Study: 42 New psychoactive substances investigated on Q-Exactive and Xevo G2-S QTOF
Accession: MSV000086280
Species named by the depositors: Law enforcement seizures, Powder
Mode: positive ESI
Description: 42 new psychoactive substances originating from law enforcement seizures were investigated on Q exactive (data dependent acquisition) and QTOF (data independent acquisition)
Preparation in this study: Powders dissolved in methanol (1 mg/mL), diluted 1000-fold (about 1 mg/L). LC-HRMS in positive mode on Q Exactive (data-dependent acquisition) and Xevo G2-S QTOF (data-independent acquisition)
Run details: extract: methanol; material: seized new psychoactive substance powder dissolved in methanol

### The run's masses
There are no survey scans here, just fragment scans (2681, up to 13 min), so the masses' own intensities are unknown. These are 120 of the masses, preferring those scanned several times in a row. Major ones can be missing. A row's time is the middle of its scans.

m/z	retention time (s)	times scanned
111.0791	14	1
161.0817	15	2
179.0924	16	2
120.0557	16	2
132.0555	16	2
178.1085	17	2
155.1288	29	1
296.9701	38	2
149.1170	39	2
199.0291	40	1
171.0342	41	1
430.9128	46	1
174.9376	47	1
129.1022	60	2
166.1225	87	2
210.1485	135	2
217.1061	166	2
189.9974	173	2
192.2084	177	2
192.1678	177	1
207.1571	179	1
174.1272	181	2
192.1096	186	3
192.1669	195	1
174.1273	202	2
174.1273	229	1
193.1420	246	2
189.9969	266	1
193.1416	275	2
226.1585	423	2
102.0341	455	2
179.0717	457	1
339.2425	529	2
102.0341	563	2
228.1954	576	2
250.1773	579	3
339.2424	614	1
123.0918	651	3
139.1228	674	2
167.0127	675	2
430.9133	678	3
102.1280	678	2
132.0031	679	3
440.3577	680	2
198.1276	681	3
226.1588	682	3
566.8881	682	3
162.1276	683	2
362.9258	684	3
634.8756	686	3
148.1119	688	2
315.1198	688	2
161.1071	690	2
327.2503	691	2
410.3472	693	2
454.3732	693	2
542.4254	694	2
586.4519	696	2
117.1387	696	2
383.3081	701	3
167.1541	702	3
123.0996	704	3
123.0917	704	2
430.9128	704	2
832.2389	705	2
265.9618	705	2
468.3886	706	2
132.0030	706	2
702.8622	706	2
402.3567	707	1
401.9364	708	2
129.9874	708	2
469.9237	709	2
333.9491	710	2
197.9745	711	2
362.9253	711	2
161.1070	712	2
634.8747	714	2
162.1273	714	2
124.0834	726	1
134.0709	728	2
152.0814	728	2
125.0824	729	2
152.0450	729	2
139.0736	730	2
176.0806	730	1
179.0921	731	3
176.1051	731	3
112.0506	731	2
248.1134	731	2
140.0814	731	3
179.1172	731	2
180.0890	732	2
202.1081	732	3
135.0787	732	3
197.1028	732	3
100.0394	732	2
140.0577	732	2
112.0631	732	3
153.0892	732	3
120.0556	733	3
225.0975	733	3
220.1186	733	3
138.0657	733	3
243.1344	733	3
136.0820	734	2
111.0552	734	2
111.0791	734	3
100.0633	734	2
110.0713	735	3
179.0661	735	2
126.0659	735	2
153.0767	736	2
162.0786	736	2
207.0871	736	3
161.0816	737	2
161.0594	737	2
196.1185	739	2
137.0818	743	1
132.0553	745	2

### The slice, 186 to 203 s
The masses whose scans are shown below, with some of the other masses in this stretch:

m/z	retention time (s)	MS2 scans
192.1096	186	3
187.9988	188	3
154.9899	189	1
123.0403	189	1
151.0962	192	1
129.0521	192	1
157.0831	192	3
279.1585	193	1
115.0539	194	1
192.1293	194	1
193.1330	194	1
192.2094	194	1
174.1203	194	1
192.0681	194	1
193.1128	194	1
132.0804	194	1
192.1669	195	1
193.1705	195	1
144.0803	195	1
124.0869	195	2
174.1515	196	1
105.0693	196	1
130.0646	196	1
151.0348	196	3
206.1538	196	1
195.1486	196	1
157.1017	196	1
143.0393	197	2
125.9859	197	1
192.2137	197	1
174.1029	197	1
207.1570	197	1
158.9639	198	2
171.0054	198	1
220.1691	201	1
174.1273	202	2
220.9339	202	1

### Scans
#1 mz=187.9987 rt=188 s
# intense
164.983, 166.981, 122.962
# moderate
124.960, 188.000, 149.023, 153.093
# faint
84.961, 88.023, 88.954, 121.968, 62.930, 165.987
Reads as inorganic or metal-containing ion. (p = 0.80)

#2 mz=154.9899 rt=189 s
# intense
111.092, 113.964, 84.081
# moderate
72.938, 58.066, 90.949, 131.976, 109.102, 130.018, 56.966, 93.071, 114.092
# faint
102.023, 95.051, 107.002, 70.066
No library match. No formula scored well.

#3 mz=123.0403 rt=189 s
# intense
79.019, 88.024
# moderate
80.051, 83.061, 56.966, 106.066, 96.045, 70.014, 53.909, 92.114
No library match. No formula scored well.

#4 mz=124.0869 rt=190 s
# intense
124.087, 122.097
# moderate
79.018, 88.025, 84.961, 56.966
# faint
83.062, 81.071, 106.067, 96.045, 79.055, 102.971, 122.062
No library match. No formula scored well. Small ions: 83.062 C4H7N2+.

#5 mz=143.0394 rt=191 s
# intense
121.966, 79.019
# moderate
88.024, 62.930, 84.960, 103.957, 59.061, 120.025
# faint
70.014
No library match. No formula scored well.

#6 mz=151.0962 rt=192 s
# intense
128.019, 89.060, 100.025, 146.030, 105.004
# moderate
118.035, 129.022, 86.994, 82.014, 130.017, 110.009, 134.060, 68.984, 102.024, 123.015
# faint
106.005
Composition C6H15O4+; not identified further. Much of the strong signal is not assigned to this ion.

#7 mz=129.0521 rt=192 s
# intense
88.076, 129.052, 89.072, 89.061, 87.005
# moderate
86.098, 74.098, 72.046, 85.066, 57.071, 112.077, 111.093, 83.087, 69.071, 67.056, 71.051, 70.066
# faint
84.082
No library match. No formula scored well. Precursor loses C3H6 to 87.005. Small ions: 89.061 C4H9O2+, 57.071 C4H9+. Often a marker: 89.061 (polyethylene glycol unit); isomers are possible.

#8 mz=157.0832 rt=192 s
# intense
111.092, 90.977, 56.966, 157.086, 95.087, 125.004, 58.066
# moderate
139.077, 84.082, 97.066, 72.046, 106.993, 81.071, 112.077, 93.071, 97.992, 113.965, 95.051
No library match. No formula scored well. Small ions: 111.092 C6H11N2+.

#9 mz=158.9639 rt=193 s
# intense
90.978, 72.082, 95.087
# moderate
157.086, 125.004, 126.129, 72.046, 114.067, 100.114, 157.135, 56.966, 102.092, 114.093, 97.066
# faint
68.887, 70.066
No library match. No formula scored well.

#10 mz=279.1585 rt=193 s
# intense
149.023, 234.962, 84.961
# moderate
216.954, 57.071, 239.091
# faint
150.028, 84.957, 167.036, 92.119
C16H23O4+; most likely C16H22O4 as [M+H]+. No structure assigned. (p = 0.99).
Peak formulas, by exact mass: 57.071 C4H9+ | 149.023 C8H5O3+

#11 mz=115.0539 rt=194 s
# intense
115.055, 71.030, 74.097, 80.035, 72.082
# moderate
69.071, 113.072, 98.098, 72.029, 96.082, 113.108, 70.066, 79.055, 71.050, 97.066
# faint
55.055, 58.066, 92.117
Tentative composition C9H7+. May be an in-source fragment.

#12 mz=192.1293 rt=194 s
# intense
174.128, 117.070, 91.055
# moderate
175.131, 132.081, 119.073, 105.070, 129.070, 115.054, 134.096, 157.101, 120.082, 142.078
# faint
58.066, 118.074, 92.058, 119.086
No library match. No formula scored well.

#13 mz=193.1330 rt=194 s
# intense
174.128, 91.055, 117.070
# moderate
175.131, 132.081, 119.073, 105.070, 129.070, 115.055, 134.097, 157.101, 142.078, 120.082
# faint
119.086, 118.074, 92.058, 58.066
Tentative composition C11H17N2O+. (p = 0.54).
Peak formulas, by exact mass: 91.055 C7H7+ | 105.070 C8H9+ | 115.055 C9H7+ | 117.070 C9H9+ | 120.082 C8H10N+ | 129.070 C10H9+ | 132.081 C9H10N+ | 134.097 C9H12N+

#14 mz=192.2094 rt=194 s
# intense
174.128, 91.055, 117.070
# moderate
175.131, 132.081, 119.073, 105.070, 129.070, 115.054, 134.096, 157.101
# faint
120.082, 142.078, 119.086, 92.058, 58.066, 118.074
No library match. No formula scored well.

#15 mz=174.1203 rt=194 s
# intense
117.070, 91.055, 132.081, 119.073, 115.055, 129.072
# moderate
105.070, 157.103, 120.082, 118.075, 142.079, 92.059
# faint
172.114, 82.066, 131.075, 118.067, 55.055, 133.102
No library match. No formula scored well.

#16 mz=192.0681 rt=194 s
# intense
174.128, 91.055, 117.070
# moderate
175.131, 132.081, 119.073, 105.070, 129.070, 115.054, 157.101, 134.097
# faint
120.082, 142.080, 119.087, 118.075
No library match. No formula scored well.

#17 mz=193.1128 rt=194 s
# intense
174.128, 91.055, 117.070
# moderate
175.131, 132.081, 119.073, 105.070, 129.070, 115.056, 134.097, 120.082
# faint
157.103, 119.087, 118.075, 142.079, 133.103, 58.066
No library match. No formula scored well.

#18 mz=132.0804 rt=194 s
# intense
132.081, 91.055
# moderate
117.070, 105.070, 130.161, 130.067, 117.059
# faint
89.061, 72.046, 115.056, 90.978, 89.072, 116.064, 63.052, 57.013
Composition C9H10N+; not identified further. (p = 1.00).
Peak formulas, by exact mass: 91.055 C7H7+ | 105.070 C8H9+ | 115.056 C9H7+ | 132.081 C9H10N+ precursor

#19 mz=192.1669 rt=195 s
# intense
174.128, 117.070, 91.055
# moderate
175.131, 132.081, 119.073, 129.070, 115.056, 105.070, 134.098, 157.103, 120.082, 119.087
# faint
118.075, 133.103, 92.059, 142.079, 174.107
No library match. No formula scored well.

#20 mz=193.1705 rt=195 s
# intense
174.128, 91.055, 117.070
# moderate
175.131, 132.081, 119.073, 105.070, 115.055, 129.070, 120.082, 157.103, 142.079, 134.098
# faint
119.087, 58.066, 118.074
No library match. Tentative formulas, best first: C12H21N2+, score 0.12. Small ions: 134.098 C9H12N+, 120.082 C8H10N+, 91.055 C7H7+. Often a marker: 91.055 (benzyl or tropylium); isomers are possible.

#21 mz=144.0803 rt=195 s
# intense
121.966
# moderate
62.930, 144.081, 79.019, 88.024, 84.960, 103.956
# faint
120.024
Reads as inorganic or metal-containing ion. (p = 0.80)

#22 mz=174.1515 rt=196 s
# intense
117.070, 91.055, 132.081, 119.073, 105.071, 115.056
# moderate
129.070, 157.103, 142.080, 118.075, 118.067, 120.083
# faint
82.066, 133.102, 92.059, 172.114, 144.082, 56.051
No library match. No formula scored well.

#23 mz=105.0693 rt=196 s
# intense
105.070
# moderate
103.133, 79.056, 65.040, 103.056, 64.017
Tentative composition C8H9+.

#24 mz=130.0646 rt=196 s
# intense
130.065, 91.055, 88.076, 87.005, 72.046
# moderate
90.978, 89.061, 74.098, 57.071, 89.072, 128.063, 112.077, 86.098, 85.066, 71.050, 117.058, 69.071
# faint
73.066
Tentative composition C9H8N+.

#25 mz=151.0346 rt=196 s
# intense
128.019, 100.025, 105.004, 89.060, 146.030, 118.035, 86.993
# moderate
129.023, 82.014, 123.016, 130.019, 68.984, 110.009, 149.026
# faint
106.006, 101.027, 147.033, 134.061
Likely magnesium adduct ion: MgC5H7N2O2+. (p = 0.79)

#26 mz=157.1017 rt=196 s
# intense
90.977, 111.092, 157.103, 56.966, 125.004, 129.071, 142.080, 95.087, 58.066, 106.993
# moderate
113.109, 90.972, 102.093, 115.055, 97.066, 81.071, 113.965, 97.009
Tentative composition C12H13+. Another ion of the same compound would help confirm this. Much of the strong signal is not assigned to this ion.

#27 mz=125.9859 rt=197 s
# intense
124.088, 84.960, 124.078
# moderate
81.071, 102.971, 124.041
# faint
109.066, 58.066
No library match. No formula scored well.

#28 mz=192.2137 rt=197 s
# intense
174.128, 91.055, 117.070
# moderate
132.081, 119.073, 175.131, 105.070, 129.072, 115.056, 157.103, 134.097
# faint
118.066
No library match. No formula scored well.

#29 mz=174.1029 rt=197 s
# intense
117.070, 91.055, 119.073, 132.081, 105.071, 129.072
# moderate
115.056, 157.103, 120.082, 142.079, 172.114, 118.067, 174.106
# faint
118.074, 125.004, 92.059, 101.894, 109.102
C10H12N3+; most likely C10H11N3 as [M+H]+. No structure assigned. (p = 0.74).
Peak formulas, by exact mass: 91.055 C7H7+ | 105.071 C8H9+ | 115.056 C9H7+ | 117.070 C9H9+ | 118.067 C8H8N+ | 120.082 C8H10N+ | 132.081 C9H10N+

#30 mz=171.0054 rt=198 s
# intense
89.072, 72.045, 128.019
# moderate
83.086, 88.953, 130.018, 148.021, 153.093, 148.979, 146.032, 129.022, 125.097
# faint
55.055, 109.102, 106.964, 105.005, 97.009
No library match. No formula scored well.

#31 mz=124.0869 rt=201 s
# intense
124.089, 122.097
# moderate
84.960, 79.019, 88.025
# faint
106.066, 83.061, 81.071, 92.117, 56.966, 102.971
Tentative composition C6H10N3+.

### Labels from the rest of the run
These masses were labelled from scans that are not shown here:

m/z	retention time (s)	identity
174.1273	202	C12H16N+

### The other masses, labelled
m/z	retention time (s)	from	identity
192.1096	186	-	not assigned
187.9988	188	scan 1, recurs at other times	probably an inorganic or metal-containing ion (perhaps background, or a peak's tail)
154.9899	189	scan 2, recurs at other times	not assigned (perhaps background, or a peak's tail)
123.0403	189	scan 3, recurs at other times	not assigned (perhaps background, or a peak's tail)
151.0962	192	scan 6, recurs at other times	probably C6H15O4+ (the spectrum may be mixed) (perhaps background, or a peak's tail)
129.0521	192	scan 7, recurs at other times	not assigned (perhaps background, or a peak's tail)
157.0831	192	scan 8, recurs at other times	not assigned (perhaps background, or a peak's tail)
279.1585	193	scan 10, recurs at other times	probably C16H22O4 [M+H]+ (perhaps background, or a peak's tail)
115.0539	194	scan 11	tentatively C9H7+
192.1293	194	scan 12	not assigned
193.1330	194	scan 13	tentatively C11H17N2O+
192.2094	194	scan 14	not assigned
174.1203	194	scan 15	not assigned
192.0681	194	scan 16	not assigned
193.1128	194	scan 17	not assigned
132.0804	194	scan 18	C9H10N+
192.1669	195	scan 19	not assigned
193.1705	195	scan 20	not assigned
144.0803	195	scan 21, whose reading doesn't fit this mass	not assigned
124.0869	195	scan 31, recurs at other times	tentatively C6H10N3+ (perhaps background, or a peak's tail)
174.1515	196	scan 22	not assigned
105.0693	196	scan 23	tentatively C8H9+
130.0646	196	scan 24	tentatively C9H8N+
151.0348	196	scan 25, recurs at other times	probably a magnesium adduct ion (perhaps background, or a peak's tail)
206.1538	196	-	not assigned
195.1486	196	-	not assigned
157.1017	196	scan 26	tentatively C12H13+ (the spectrum may be mixed)
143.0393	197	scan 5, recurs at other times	not assigned (perhaps background, or a peak's tail)
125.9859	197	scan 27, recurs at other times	not assigned (perhaps background, or a peak's tail)
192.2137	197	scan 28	not assigned
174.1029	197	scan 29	probably C10H11N3 [M+H]+
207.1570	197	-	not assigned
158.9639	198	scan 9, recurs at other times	not assigned (perhaps background, or a peak's tail)
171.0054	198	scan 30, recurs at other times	not assigned (perhaps background, or a peak's tail)
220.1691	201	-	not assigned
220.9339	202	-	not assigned